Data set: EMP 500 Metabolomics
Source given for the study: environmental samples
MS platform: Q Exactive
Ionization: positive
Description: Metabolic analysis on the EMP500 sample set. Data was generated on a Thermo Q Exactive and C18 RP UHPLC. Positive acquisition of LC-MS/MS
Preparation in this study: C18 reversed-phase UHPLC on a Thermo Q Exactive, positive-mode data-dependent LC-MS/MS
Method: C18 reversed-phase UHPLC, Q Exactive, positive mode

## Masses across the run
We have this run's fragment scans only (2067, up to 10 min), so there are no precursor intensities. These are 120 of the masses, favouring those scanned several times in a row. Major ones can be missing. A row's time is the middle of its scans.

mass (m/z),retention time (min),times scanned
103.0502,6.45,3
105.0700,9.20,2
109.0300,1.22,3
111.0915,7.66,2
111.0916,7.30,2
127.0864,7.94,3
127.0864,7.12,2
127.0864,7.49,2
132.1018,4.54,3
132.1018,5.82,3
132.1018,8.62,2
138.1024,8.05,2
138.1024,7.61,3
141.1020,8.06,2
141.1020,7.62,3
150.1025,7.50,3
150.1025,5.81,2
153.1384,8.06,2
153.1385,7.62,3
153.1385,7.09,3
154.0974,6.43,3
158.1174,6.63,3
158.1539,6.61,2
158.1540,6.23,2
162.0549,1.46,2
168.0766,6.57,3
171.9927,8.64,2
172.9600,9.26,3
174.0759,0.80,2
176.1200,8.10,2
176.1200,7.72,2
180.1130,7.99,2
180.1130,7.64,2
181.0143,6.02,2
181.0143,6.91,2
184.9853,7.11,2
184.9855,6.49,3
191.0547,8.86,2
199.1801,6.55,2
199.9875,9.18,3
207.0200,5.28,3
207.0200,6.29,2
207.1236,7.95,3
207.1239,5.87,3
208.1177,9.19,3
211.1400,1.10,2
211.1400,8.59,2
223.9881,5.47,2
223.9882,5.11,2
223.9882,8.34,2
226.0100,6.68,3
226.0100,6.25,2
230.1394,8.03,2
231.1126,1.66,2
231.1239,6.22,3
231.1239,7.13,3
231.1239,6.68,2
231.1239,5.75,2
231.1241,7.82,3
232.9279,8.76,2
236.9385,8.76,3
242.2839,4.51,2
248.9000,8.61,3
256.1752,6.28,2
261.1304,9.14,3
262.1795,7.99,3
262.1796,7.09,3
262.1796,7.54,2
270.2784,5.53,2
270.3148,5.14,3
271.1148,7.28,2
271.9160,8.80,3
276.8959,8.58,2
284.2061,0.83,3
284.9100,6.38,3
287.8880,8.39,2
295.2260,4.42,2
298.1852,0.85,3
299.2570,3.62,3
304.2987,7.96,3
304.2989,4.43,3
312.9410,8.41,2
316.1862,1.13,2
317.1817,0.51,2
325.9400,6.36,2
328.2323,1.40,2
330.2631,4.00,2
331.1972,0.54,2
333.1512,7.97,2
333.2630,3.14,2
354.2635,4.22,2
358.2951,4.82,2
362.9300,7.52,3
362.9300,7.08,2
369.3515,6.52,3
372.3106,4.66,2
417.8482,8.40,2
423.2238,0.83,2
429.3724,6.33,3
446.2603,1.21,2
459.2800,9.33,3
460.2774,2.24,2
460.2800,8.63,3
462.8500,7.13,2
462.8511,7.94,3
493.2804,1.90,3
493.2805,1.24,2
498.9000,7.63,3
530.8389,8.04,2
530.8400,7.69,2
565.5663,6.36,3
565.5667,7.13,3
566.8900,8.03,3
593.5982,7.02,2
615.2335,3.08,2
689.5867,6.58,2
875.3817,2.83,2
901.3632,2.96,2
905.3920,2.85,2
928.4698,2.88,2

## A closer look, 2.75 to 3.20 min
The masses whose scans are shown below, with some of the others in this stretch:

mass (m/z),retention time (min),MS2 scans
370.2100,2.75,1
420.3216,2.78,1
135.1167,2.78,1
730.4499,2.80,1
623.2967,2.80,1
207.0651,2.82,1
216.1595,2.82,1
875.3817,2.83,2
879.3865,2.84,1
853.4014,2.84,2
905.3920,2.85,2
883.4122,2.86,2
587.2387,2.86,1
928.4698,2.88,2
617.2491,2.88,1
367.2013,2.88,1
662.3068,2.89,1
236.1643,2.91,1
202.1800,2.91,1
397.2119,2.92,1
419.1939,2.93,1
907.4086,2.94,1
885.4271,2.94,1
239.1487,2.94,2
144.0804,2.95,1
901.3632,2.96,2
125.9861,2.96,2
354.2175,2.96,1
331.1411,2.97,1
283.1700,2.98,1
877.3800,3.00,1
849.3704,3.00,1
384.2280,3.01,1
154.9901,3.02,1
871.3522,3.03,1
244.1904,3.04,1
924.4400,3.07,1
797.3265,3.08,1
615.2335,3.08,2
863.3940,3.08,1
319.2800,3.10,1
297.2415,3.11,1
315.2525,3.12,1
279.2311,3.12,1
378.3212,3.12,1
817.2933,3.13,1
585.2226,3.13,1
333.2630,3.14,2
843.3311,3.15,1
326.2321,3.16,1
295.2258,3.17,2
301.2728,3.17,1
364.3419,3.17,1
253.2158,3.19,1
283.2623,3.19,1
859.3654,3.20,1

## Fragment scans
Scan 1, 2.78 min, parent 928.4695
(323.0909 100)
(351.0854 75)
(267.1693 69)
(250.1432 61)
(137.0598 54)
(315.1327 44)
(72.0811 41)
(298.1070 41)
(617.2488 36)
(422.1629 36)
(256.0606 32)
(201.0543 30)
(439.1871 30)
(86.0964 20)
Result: Fragments with one fitting formula: 86.0964 C5H12N+, 72.0811 C4H10N+. Commonly read as 86.0964 (leucine or isoleucine immonium), though other structures fit.

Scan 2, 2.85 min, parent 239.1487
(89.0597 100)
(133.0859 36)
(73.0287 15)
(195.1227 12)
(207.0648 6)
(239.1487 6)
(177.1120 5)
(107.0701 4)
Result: Likely pentaethylene glycol, OCCOCCOCCOCCOCCO (C10H22O6, [M+H]+). Class: Organooxygen compounds.
Annotated peaks:
- 73.0287 C3H5O2+
- 89.0597 C4H9O2+ (piece *CCOCCO)
- 107.0701 C4H11O3+ (piece *OCCOCCO)
- 133.0859 C6H13O3+ (piece *CCOCCOCCO)
- 177.1120 C8H17O4+ (piece *CCOCCOCCOCCO)
- 195.1227 C8H19O5+ (loss of C2H4O)
- 239.1487 C10H23O6+ (precursor)
Possible structures for C10H22O6 [M+H]+ (probability):
- 88% pentaethylene glycol, OCCOCCOCCOCCOCCO
- 12% something else

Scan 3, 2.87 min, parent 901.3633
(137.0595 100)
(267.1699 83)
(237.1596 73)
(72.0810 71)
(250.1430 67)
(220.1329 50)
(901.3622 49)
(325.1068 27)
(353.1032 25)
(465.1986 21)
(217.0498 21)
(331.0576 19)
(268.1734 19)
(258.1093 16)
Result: Fragments with one fitting formula: 72.0810 C4H10N+.

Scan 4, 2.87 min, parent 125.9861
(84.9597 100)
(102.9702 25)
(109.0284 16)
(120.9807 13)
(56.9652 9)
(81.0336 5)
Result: Likely calcium adduct ion: CaC3H4NO2+.

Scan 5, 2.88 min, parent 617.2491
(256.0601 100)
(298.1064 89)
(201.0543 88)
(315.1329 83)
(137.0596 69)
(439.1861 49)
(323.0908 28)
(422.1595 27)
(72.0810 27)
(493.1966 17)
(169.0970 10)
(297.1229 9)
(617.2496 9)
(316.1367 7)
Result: Ion C34H37N2O9+, likely [M+H]+ of C34H36N2O9; structure open.
Annotated peaks:
- 72.0810 C4H10N+
- 137.0596 C8H9O2+
- 169.0970 C8H13N2O2+
- 201.0543 C12H9O3+
- 256.0601 C14H10NO4+
- 297.1229 C17H17N2O3+
- 298.1064 C17H16NO4+
- 315.1329 C17H19N2O4+
- 323.0908 C19H15O5+
- 422.1595 C24H24NO6+
- 439.1861 C24H27N2O6+
- 493.1966 C27H29N2O7+
- 617.2496 C34H37N2O9+ (precursor)

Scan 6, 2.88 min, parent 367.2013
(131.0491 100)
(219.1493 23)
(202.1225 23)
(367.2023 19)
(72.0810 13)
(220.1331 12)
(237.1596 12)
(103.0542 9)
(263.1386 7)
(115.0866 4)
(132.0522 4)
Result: Ion C22H27N2O3+, likely [M+H]+ of C22H26N2O3; structure open.
Annotated peaks:
- 72.0810 C4H10N+
- 103.0542 C8H7+
- 115.0866 C5H11N2O+
- 131.0491 C9H7O+
- 202.1225 C13H16NO+
- 219.1493 C13H19N2O+
- 220.1331 C13H18NO2+
- 237.1596 C13H21N2O2+
- 263.1386 C14H19N2O3+
- 367.2023 C22H27N2O3+ (precursor)
Possible structures for C22H26N2O3 [M+H]+ (probability):
- 13% O=C(C=Cc1ccccc1)NCCCCNC(=O)CCc1ccc(O)cc1 (in silico)
- 5% O=C(C=Cc1ccccc1)NCCCCNC(=O)C(O)Cc1ccccc1 (in silico)
- 82% something else

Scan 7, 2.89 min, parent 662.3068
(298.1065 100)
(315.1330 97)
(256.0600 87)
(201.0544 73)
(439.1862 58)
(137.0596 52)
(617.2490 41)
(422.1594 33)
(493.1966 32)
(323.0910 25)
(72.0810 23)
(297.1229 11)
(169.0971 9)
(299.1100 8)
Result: Neutral losses: C2H7N to 617.2490. Fragments with one fitting formula: 169.0971 C8H13N2O2+, 72.0810 C4H10N+.

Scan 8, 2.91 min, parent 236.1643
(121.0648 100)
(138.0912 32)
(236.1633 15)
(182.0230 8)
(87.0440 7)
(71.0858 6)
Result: Ion C14H22NO2+, likely [M+H]+ of C14H21NO2; structure open. Class: Phenols.
Annotated peaks:
- 71.0858 C5H11+
- 87.0440 C4H7O2+
- 121.0648 C8H9O+
- 138.0912 C8H12NO+ (loss of C6H10O)
- 236.1633 C14H22NO2+ (precursor)

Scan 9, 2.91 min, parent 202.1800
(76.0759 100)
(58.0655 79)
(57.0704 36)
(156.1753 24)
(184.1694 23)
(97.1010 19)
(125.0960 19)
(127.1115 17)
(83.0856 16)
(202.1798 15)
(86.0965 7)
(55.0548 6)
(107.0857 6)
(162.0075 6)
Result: Tentatively N-(2-hydroxypropyl)octanamide, CCCCCCCC(=O)NCC(C)O (C11H23NO2, [M+H]+).
Annotated peaks:
- 55.0548 C4H7+
- 57.0704 C4H9+
- 58.0655 C3H8N+
- 76.0759 C3H10NO+
- 83.0856 C6H11+
- 86.0965 C5H12N+
- 97.1010 C7H13+
- 107.0857 C8H11+
- 125.0960 C8H13O+
- 127.1115 C8H15O+ (loss of C3H9NO)
- 156.1753 C10H22N+ (loss of CH2O2)
- 184.1694 C11H22NO+ (loss of H2O)
- 202.1798 C11H24NO2+ (precursor)
Possible structures for C11H23NO2 [M+H]+ (probability):
- 58% N-(2-hydroxypropyl)octanamide, CCCCCCCC(=O)NCC(C)O
- 42% something else

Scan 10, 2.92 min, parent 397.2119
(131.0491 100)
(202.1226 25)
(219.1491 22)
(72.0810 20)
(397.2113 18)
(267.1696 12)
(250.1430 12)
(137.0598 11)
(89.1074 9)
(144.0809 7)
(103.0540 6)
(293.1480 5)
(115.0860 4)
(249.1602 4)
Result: Ion C23H29N2O4+, likely [M+H]+ of C23H28N2O4; structure open. Class: Cinnamic acids and derivatives.
Annotated peaks:
- 72.0810 C4H10N+
- 89.1074 C4H13N2+
- 103.0540 C8H7+
- 115.0860 C5H11N2O+
- 131.0491 C9H7O+
- 137.0598 C8H9O2+
- 144.0809 C10H10N+
- 202.1226 C13H16NO+
- 219.1491 C13H19N2O+
- 249.1602 C14H21N2O2+
- 250.1430 C14H20NO3+
- 267.1696 C14H23N2O3+
- 293.1480 C15H21N2O4+
- 397.2113 C23H29N2O4+ (precursor)
Possible structures for C23H28N2O4 [M+H]+ (probability):
- 20% COc1cc(CCC(=O)NCCCCNC(=O)C=Cc2ccccc2)ccc1O (in silico)
- 80% something else

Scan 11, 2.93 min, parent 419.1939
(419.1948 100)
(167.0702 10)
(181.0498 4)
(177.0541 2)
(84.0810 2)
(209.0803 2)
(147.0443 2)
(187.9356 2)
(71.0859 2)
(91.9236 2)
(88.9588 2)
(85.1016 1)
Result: Appears at about the same time as scan 10, and the two masses fit one molecule, C23H28N2O4, as [M+H]+ there and [M+Na]+ here. That would make the ion C23H28N2NaO4+.
Annotated peaks:
- 71.0859 C5H11+
- 84.0810 C5H10N+
- 85.1016 C6H13+
- 147.0443 C9H7O2+
- 167.0702 C9H11O3+
- 177.0541 C10H9O3+
- 181.0498 C9H9O4+
- 209.0803 C11H13O4+
- 419.1948 C23H28N2NaO4+ (precursor)

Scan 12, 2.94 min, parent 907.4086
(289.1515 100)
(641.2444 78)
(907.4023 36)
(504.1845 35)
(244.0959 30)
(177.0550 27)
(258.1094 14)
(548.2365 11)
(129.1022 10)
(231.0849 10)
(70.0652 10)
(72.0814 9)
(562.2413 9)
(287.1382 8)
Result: Tentative composition C48H60N4NaO12+. Another ion of the same compound would help confirm this.
Annotated peaks:
- 70.0652 C4H8N+
- 72.0814 C4H10N+
- 129.1022 C6H13N2O+
- 177.0550 C10H9O3+
- 244.0959 C14H14NO3+
- 287.1382 C16H19N2O3+
- 907.4023 C48H60N4NaO12+ (precursor)

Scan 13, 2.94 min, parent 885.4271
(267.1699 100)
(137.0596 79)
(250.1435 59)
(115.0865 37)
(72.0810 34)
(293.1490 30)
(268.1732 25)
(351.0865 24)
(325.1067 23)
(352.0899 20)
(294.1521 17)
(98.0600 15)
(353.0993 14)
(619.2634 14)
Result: Fragments with one fitting formula: 115.0865 C5H11N2O+, 98.0600 C5H8NO+, 72.0810 C4H10N+.

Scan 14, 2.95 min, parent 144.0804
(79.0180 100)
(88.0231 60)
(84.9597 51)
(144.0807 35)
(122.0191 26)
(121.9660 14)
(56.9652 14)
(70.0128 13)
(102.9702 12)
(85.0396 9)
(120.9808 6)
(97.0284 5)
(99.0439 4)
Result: Tentative composition C10H10N+. This spectrum alone may not be enough to confirm it. Some main peaks are unassigned, so the spectrum may be mixed.

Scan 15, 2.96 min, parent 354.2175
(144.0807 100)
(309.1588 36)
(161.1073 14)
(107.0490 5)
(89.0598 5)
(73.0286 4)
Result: Ion C21H28N3O2+, likely [M+NH4]+ of C21H24N2O2; structure open.
Annotated peaks:
- 73.0286 C3H5O2+
- 107.0490 C7H7O+
- 144.0807 C10H10N+
- 161.1073 C10H13N2+
- 309.1588 C19H21N2O2+ (loss of C2H7N)
Possible structures for C21H24N2O2 [M+NH4]+ (probability):
- 7% O=C(CCCCc1ccc(O)cc1)NCCc1c[nH]c2ccccc12 (in silico)
- 3% CCOc1ccc(CCC(=O)NCCc2c[nH]c3ccccc23)cc1 (in silico)
- 90% something else

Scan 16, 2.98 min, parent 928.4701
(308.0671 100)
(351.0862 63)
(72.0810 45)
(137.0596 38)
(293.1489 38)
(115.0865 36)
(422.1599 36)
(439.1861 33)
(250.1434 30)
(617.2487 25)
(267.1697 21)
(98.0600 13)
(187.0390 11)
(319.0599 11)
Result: Fragments with one fitting formula: 115.0865 C5H11N2O+, 98.0600 C5H8NO+, 72.0810 C4H10N+.

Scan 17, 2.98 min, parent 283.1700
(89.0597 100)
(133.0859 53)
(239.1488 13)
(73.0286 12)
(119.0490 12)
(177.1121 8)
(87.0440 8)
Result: Fragments with one fitting formula: 133.0859 C6H13O3+, 89.0597 C4H9O2+, 87.0440 C4H7O2+, 73.0286 C3H5O2+. Commonly read as 133.0859 (polyethylene glycol unit), 89.0597 (polyethylene glycol unit), though other structures fit.

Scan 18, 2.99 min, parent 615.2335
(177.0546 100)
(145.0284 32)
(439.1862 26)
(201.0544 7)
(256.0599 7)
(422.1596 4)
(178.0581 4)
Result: Tentative composition C34H35N2O9+.
Annotated peaks:
- 145.0284 C9H5O2+
- 177.0546 C10H9O3+
- 201.0544 C12H9O3+
- 256.0599 C14H10NO4+
- 422.1596 C24H24NO6+
- 439.1862 C24H27N2O6+

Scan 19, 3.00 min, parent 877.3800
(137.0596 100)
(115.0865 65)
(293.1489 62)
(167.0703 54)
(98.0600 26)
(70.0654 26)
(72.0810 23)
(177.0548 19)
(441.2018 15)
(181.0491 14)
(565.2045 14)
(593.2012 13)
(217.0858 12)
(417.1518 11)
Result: Fragments with one fitting formula: 115.0865 C5H11N2O+, 98.0600 C5H8NO+, 72.0810 C4H10N+, 70.0654 C4H8N+. Commonly read as 70.0654 (proline immonium), though other structures fit.

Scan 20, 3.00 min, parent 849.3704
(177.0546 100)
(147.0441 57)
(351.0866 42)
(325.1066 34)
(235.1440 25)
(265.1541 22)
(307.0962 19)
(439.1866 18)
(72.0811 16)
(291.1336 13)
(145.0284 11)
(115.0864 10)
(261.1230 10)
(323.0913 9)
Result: Tentative composition C47H53N4O11+.
Annotated peaks:
- 72.0811 C4H10N+
- 115.0864 C5H11N2O+
- 145.0284 C9H5O2+
- 147.0441 C9H7O2+
- 177.0546 C10H9O3+
- 235.1440 C13H19N2O2+
- 261.1230 C14H17N2O3+
- 265.1541 C14H21N2O3+
- 291.1336 C15H19N2O4+
- 439.1866 C24H27N2O6+

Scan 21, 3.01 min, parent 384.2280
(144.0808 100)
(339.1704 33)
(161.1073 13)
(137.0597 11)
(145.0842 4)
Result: Neutral losses: C2H7N to 339.1704. Tentative formulas, best first: C22H30N3O3+ 0.51. If right, neutral C22H29N3O3, [M+H]+. If C22H30N3O3+: assigned ions: 339.1704 C20H23N2O3+, 161.1073 C10H13N2+, 144.0808 C10H10N+, 137.0597 C8H9O2+.

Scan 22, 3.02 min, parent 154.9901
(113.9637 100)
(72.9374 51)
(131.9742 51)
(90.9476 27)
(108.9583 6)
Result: Likely inorganic or metal-containing ion.

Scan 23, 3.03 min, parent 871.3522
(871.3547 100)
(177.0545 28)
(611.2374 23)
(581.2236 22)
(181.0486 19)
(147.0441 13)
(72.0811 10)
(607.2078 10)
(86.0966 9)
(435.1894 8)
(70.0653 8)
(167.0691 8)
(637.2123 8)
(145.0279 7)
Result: Tentative composition C47H52N4NaO11+. Another ion of the same compound would help confirm this.
Annotated peaks:
- 70.0653 C4H8N+
- 72.0811 C4H10N+
- 86.0966 C5H12N+
- 145.0279 C9H5O2+
- 147.0441 C9H7O2+
- 167.0691 C7H9N3O2+•
- 177.0545 C10H9O3+
- 871.3547 C47H52N4NaO11+ (precursor)

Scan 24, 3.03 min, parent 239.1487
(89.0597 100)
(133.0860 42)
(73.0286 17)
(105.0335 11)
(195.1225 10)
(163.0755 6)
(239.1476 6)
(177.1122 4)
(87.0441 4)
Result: Likely pentaethylene glycol, OCCOCCOCCOCCOCCO (C10H22O6, [M+H]+). Class: Organooxygen compounds.
Annotated peaks:
- 73.0286 C3H5O2+
- 87.0441 C4H7O2+
- 89.0597 C4H9O2+ (piece *CCOCCO)
- 105.0335 C7H5O+
- 133.0860 C6H13O3+ (piece *CCOCCOCCO)
- 177.1122 C8H17O4+ (piece *CCOCCOCCOCCO)
- 195.1225 C8H19O5+ (loss of C2H4O)
- 239.1476 C10H23O6+ (precursor)
Possible structures for C10H22O6 [M+H]+ (probability):
- 87% pentaethylene glycol, OCCOCCOCCOCCOCCO
- 13% something else

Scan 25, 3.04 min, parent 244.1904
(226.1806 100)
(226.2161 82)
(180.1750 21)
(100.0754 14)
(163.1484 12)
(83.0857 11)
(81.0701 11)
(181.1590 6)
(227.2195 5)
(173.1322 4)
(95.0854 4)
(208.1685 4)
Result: Ion C13H26NO3+, likely [M+H]+ of C13H25NO3; structure open.
Annotated peaks:
- 81.0701 C6H9+
- 83.0857 C6H11+
- 95.0854 C7H11+
- 100.0754 C5H10NO+
- 163.1484 C12H19+
- 173.1322 C13H17+
- 180.1750 C12H22N+ (loss of CH2O2 + H2O)
- 181.1590 C12H21O+ (loss of CH5NO2)
- 208.1685 C13H22NO+ (loss of 2 H2O)
- 226.1806 C13H24NO2+ (loss of H2O)
Possible structures for C13H25NO3 [M+H]+ (probability):
- 9% 13-amino-13-oxotridecanoic acid, NC(=O)CCCCCCCCCCCC(=O)O (in silico)
- 5% N-Undecanoylglycine, CCCCCCCCCCC(=O)NCC(=O)O
- 86% something else

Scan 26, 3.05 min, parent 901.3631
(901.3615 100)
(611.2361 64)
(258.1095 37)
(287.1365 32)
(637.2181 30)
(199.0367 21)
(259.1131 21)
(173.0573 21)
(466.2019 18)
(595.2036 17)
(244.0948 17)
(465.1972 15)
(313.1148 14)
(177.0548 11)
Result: Ion C48H54N4NaO12+, likely [M+Na]+ of C48H54N4O12; structure open. Another ion of the same compound would help confirm this.
Annotated peaks:
- 173.0573 C9H10NaO2+
- 177.0548 C10H9O3+
- 199.0367 C10H8NaO3+
- 244.0948 C12H15NNaO3+
- 259.1131 C7H19N2O8+
- 901.3615 C48H54N4NaO12+ (precursor)

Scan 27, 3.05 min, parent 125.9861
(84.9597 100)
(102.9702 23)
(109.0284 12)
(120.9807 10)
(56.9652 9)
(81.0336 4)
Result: Likely calcium adduct ion: CaC3H4NO2+.

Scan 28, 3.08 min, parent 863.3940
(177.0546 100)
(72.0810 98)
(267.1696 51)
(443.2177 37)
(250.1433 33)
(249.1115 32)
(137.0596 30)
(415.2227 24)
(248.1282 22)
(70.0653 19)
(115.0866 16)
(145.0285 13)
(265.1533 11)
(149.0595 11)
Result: Fragments with one fitting formula: 115.0866 C5H11N2O+, 72.0810 C4H10N+, 70.0653 C4H8N+. Commonly read as 70.0653 (proline immonium), though other structures fit.

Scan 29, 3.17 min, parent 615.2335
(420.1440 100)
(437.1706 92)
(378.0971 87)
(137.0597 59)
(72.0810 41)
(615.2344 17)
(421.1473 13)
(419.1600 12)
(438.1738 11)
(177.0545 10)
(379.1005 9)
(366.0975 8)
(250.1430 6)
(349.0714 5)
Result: Tentative composition C34H35N2O9+. This scan alone may not settle the call.
Annotated peaks:
- 72.0810 C4H10N+
- 137.0597 C8H9O2+
- 177.0545 C10H9O3+
- 250.1430 C14H20NO3+
- 349.0714 C20H13O6+
- 366.0975 C20H16NO6+
- 378.0971 C21H16NO6+
- 419.1600 C24H23N2O5+
- 420.1440 C24H22NO6+
- 437.1706 C24H25N2O6+
- 615.2344 C34H35N2O9+ (precursor)

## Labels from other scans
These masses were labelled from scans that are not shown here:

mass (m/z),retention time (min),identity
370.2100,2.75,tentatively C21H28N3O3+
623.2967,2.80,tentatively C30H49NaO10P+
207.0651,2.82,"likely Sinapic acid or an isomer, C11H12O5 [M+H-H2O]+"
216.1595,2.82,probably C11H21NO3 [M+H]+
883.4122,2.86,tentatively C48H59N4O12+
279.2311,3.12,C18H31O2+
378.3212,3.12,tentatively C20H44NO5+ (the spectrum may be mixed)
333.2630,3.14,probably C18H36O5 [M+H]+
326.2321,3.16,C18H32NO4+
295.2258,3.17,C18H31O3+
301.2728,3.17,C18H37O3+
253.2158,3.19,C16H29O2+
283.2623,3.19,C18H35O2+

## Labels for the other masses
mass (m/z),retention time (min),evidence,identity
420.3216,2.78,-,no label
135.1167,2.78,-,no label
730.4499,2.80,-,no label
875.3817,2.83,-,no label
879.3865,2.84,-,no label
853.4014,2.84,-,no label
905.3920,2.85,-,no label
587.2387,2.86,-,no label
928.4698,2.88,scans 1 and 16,no label
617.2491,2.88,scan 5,probably C34H36N2O9 [M+H]+
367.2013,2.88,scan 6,probably C22H26N2O3 [M+H]+
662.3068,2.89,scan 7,no label
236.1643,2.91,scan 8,probably C14H21NO2 [M+H]+
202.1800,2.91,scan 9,"tentatively N-(2-hydroxypropyl)octanamide, C11H23NO2 [M+H]+, usually a lab contaminant"
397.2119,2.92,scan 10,probably C23H28N2O4 [M+H]+
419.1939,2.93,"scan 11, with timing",probably [M+Na]+ of the molecule that gives 397.2119 (C23H28N2O4)
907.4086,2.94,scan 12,tentatively C48H60N4NaO12+
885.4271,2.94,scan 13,no label
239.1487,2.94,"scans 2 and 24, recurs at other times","likely pentaethylene glycol, C10H22O6 [M+H]+, usually a lab contaminant (perhaps background, or a peak's tail)"
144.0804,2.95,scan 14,tentatively C10H10N+ (the spectrum may be mixed)
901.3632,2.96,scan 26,probably C48H54N4O12 [M+Na]+
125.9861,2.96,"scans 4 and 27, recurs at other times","probably a calcium adduct ion (perhaps background, or a peak's tail)"
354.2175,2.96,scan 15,probably C21H24N2O2 [M+NH4]+
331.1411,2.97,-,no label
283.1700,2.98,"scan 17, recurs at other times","no label (perhaps background, or a peak's tail)"
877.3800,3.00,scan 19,no label
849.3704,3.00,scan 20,tentatively C47H53N4O11+
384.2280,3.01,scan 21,no label
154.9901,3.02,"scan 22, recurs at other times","probably an inorganic or metal-containing ion (perhaps background, or a peak's tail)"
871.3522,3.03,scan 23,tentatively C47H52N4NaO11+
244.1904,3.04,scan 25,probably C13H25NO3 [M+H]+
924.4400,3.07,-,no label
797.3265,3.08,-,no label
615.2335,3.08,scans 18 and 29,tentatively C34H35N2O9+
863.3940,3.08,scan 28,no label
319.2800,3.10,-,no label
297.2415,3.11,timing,probably [M+H-2H2O]+ of the molecule that gives 333.2630 (C18H36O5)
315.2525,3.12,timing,probably [M+H-H2O]+ of the molecule that gives 333.2630 (C18H36O5)
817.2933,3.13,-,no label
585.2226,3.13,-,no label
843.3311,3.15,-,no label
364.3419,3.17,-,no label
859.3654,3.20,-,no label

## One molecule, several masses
- At 2.92 min, 2 masses probably come from one molecule, C23H28N2O4: 397.2119 [M+H]+ and 419.1939 [M+Na]+.
- At 3.14 min, 3 masses probably come from one molecule, C18H36O5: 333.2630 [M+H]+, 315.2525 [M+H-H2O]+ and 297.2415 [M+H-2H2O]+.